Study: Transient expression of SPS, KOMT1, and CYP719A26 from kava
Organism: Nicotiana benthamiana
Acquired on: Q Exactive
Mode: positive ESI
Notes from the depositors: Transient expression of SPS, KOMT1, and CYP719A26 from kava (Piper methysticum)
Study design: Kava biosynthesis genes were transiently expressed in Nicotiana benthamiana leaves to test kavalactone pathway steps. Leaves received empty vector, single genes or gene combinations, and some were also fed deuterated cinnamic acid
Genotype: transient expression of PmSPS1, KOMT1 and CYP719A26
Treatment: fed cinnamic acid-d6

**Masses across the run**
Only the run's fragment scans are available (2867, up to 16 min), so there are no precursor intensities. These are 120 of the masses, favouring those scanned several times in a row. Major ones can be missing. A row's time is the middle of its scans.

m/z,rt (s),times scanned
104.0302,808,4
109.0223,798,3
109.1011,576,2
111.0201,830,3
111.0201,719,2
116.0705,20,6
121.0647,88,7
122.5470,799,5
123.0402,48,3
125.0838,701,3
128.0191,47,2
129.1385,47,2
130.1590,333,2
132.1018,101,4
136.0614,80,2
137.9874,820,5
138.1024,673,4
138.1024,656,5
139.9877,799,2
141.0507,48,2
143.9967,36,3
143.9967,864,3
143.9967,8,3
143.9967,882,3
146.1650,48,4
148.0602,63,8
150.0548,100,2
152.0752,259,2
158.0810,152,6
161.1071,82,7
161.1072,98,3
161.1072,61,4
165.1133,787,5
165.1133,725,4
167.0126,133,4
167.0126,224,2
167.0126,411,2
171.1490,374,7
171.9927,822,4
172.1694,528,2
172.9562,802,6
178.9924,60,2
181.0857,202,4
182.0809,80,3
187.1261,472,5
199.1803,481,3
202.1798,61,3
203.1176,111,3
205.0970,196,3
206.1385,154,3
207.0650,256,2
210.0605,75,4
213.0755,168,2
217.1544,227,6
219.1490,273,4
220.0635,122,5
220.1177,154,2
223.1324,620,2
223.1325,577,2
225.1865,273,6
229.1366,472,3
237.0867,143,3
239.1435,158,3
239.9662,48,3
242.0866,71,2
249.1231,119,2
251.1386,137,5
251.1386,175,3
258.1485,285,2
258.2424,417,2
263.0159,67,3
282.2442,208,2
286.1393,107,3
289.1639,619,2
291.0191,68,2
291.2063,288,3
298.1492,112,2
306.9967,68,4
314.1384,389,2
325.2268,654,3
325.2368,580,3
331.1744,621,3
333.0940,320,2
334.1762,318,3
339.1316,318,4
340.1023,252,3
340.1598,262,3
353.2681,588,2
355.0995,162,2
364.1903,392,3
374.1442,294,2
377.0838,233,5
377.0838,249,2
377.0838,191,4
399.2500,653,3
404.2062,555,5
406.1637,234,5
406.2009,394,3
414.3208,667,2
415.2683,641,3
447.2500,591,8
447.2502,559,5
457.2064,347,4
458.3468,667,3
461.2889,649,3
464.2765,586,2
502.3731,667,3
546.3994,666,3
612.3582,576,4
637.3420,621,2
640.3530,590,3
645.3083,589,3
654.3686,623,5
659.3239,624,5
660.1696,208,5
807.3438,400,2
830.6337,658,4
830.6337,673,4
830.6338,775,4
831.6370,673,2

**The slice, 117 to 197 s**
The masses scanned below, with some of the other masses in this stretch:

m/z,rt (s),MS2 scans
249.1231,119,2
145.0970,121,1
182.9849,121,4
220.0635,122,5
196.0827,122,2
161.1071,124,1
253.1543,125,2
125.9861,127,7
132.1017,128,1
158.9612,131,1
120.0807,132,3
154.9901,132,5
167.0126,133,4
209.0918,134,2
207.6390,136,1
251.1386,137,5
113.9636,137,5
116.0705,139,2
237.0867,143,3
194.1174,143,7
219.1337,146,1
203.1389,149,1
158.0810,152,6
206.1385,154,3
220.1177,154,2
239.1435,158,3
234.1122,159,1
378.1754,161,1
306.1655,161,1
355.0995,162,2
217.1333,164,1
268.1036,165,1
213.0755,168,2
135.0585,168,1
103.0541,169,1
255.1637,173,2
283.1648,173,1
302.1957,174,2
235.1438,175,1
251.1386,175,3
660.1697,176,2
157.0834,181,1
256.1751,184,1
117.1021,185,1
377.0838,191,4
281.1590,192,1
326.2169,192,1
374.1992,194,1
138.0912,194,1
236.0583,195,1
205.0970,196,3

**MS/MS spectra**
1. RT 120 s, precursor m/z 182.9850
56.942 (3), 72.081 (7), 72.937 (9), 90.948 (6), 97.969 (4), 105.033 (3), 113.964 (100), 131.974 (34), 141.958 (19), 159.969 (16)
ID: Likely inorganic or metal-containing ion. Confidence 0.80.

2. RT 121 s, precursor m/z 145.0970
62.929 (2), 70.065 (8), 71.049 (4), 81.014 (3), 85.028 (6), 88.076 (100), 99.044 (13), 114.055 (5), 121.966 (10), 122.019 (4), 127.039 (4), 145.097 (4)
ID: Likely formula C6H12N2O2 ([M+H]+, ion C6H13N2O2+). Confidence 0.99.
Possible structures for C6H12N2O2 [M+H]+ (probability):
N-methylmorpholine-4-carboxamide, CNC(=O)N1CCOCC1 (0.47)
something else (0.53)

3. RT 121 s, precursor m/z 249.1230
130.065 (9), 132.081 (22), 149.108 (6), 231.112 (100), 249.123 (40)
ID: Fragment formulas: 231.112 C13H15N2O2+, 149.108 C9H13N2+, 132.081 C9H10N+, 130.065 C9H8N+. Likely formula C13H16N2O3 ([M+H]+, ion C13H17N2O3+). Confidence 0.90.

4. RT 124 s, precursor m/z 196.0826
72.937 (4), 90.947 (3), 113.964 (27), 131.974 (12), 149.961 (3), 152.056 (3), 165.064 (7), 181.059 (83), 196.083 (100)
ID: Best ion formula, uncertain: C7H10N5O2+. Confidence 0.51.
Possible structures for C7H9N5O2 [M+H]+ (probability):
COc1nc2nc(N)[nH]c2c(=O)n1C (in silico) (0.05)
6-Methoxy-7-methyl-8-oxoguanine, COc1nc(=N)[nH]c2nc(O)n(C)c12 (0.04)
2-amino-6-methoxy-9-methyl-7H-purin-8-one, COc1nc(N)nc2c1[nH]c(=O)n2C (0.04)
6-amino-2-methoxy-7-methyl-9H-purin-8-one, COc1nc(N)c2c(n1)[nH]c(=O)n2C (0.03)
something else (0.84)

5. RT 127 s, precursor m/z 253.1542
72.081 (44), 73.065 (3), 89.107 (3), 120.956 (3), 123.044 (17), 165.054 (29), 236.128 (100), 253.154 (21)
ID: Losses from the precursor: NH3 to 236.128. Fragments: 236.128 C13H18NO3+, 165.054 C9H9O3+, 72.081 C4H10N+. [M+H]+ of C13H20N2O3, probably N-(4-aminobutyl)-3-(3,4-dihydroxyphenyl)propanimidic acid, NCCCCNC(=O)CCc1ccc(O)c(O)c1. Confidence 0.77. Class: Phenols.
Possible structures for C13H20N2O3 [M+H]+ (probability):
N-(4-aminobutyl)-3-(3,4-dihydroxyphenyl)propanimidic acid, NCCCCNC(=O)CCc1ccc(O)c(O)c1 (0.77)
something else (0.23)

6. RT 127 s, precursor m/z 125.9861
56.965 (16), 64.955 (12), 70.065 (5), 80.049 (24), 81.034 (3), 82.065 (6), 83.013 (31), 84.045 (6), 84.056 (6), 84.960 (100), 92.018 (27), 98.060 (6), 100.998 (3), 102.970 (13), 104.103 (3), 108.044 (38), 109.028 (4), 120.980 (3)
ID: No confident formula. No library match.

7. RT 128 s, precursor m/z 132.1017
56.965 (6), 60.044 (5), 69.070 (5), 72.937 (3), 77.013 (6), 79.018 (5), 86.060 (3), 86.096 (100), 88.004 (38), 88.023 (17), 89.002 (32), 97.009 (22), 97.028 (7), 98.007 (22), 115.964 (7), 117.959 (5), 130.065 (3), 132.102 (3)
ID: Losses from the precursor: CH2O2 to 86.096. Assigned ions: 86.096 C5H12N+, 69.070 C5H9+, 60.044 C2H6NO+. Likely formula C6H13NO2 ([M+H]+, ion C6H14NO2+). Much of the strong signal is not assigned to this ion.

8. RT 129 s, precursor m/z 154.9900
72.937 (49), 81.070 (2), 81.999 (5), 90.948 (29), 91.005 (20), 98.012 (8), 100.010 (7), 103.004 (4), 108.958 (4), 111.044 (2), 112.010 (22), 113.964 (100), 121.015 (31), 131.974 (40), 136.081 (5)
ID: Likely inorganic or metal-containing ion. Confidence 0.80.

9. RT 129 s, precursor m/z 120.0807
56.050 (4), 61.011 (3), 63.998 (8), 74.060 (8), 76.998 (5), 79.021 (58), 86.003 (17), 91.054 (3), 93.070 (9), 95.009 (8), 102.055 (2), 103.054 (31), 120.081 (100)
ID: Losses from the precursor: NH3 to 103.054, HCN to 93.070. Ion formula C8H10N+; adduct and structure open. May be an in-source fragment.

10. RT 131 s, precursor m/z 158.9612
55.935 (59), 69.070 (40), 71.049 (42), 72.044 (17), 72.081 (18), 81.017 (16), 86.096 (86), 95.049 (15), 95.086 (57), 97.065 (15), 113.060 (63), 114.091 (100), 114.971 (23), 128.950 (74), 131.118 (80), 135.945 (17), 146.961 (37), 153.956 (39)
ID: Probably not a sample metabolite as such: iron adduct ion, FeC3H5NO3+. Confidence 0.97.

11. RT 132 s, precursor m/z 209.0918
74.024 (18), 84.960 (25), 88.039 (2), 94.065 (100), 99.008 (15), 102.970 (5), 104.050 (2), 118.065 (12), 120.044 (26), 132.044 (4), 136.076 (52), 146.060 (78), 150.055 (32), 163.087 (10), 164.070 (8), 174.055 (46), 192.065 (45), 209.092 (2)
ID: Neutral losses: H3N (ammonia) to 192.065. Kynurenine, C10H12N2O3, [M+H]+, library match (level 2). SMILES Nc1ccccc1C(=O)CC(N)C(=O)O

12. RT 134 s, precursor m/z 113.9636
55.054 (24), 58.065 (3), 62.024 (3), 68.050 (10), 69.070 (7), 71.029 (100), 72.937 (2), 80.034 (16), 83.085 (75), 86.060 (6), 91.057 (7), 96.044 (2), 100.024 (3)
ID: No confident formula. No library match.

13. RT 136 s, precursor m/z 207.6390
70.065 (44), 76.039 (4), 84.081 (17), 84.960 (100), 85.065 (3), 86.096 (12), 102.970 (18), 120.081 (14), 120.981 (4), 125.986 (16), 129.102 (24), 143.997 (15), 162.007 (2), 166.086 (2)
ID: No confident formula. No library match.

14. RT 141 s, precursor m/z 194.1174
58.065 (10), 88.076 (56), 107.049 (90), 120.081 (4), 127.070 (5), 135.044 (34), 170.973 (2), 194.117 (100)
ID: Fragments: 107.049 C7H7O+, 88.076 C4H10NO+. Ion formula C11H16NO2+; adduct and structure open. Confidence 1.00.

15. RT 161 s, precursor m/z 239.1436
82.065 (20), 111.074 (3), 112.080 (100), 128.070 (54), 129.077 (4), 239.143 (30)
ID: No confident formula. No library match.

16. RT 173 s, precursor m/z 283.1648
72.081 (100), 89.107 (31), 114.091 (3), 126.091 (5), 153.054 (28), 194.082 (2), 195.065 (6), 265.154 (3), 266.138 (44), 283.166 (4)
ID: Fragments: 266.138 C14H20NO4+, 195.065 C10H11O4+, 153.054 C8H9O3+, 126.091 C7H12NO+, 89.107 C4H13N2+, 72.081 C4H10N+. Likely formula C14H22N2O4 ([M+H]+, ion C14H23N2O4+). Confidence 1.00. Class: Phenols.

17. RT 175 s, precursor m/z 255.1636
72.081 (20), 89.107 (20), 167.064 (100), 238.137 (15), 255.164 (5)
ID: C12H23N4S+ fits the precursor's mass; [M+H]+ of C12H22N4S. Structure not assigned.

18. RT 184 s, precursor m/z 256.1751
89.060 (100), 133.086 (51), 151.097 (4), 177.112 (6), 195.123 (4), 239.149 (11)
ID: C10H22O6, seen as [M+NH4]+; assigned to pentaethylene glycol, OCCOCCOCCOCCOCCO. Confidence 0.91.
Possible structures for C10H22O6 [M+NH4]+ (probability):
pentaethylene glycol, OCCOCCOCCOCCOCCO (0.91)
something else (0.09)

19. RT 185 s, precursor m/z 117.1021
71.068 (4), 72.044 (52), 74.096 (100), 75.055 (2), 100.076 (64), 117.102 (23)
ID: Losses from the precursor: NH3 to 100.076, HNCO to 74.096, C2H7N to 72.044. [M+H]+ of C5H12N2O, probably 1,1-diethylurea, CCN(CC)C(N)=O. Confidence 0.75. Class: Organic carbonic acids and derivatives.
Possible structures for C5H12N2O [M+H]+ (probability):
1,1-diethylurea, CCN(CC)C(N)=O (0.75)
something else (0.25)

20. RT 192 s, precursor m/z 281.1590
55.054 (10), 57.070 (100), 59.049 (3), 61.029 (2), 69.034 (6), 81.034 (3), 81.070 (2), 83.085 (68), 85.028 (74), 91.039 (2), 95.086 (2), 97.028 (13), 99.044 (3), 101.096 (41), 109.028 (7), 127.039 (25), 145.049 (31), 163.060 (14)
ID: Assigned ions: 85.028 C4H5O2+, 83.085 C6H11+, 57.070 C4H9+. Likely formula C12H24O7 ([M+H]+, ion C12H25O7+). Confidence 0.98.

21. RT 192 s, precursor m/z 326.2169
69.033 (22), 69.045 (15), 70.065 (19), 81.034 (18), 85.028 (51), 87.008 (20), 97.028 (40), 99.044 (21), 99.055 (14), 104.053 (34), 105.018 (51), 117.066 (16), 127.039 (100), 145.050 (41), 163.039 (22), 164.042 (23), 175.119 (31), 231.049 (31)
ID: Best ion formula, uncertain: C14H32NO7+. Confidence 0.53.

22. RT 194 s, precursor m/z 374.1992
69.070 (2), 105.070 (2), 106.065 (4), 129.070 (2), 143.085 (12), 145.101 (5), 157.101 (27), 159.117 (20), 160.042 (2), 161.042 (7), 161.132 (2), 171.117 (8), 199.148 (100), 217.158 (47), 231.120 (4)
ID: Ion formula C18H32NO5S+; adduct and structure open. Confidence 0.94. Class: Carboxylic acids and derivatives.

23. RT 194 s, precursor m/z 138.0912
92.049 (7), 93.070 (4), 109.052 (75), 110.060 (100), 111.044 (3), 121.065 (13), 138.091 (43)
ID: Peaks explained: 121.065 C8H9O+, 110.060 C6H8NO+. Formula only (level 4): ion C8H12NO+; adduct uncertain.

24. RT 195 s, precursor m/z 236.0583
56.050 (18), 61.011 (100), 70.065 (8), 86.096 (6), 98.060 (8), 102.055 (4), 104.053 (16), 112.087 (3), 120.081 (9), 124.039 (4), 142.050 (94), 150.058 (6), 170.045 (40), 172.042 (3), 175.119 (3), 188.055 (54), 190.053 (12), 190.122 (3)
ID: Assigned ions: 142.050 C6H8NO3+, 61.011 C2H5S+. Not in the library, but it fragments like Methionine (CSCCC(N)C(=O)O) offset by +86.0004 = +C3H2O3. Formula C8H13NO5S, [M+H]+. The formula is firmer than the structure.

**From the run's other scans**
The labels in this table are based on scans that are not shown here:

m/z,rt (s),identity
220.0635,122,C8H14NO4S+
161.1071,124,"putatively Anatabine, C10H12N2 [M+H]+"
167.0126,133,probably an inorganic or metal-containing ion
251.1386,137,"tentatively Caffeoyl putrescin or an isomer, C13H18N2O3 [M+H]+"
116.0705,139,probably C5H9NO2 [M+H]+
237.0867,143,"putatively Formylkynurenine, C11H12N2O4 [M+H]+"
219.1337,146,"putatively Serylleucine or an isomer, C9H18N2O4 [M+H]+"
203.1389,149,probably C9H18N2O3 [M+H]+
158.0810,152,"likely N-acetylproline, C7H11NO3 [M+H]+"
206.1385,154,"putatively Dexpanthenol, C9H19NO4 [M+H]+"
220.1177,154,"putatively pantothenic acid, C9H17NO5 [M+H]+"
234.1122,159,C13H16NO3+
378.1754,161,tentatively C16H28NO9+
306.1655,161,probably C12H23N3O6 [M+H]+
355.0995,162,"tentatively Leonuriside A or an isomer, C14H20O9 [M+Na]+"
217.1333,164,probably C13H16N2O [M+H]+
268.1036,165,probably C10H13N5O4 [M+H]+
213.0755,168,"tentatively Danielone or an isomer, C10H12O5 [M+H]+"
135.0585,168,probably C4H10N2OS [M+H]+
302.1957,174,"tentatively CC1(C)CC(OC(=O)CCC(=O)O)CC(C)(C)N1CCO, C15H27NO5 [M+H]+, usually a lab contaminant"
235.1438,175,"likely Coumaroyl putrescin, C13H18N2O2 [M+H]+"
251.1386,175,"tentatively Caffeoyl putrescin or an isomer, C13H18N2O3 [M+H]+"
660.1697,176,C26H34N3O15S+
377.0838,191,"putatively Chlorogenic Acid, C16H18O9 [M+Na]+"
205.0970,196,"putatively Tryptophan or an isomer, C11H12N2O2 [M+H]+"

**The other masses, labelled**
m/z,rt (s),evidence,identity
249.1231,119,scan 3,probably C13H16N2O3 [M+H]+
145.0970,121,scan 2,probably C6H12N2O2 [M+H]+
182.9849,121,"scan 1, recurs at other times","probably an inorganic or metal-containing ion (perhaps background, or a peak's tail)"
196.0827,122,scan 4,tentatively C7H10N5O2+
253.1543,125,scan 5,"likely N-(4-aminobutyl)-3-(3,4-dihydroxyphenyl)propanimidic acid, C13H20N2O3 [M+H]+"
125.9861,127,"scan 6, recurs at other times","no label (perhaps background, or a peak's tail)"
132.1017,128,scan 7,probably C6H13NO2 [M+H]+ (the spectrum may be mixed)
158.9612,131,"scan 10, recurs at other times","probably an iron adduct ion (perhaps background, or a peak's tail)"
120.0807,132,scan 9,probably C8H10N+
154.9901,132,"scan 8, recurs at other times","probably an inorganic or metal-containing ion (perhaps background, or a peak's tail)"
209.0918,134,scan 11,"putatively Kynurenine, C10H12N2O3 [M+H]+"
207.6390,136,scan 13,no label
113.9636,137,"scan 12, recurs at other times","no label (perhaps background, or a peak's tail)"
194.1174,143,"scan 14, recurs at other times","C11H16NO2+ (perhaps background, or a peak's tail)"
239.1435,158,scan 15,no label
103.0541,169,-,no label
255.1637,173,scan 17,probably C12H22N4S [M+H]+
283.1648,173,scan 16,probably C14H22N2O4 [M+H]+
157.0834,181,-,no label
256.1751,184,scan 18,"pentaethylene glycol, C10H22O6 [M+NH4]+, usually a lab contaminant"
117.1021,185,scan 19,"likely 1,1-diethylurea, C5H12N2O [M+H]+, usually a lab contaminant"
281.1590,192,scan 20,probably C12H24O7 [M+H]+
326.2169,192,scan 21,tentatively C14H32NO7+
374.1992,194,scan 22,C18H32NO5S+
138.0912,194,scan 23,C8H12NO+
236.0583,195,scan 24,probably C8H13NO5S [M+H]+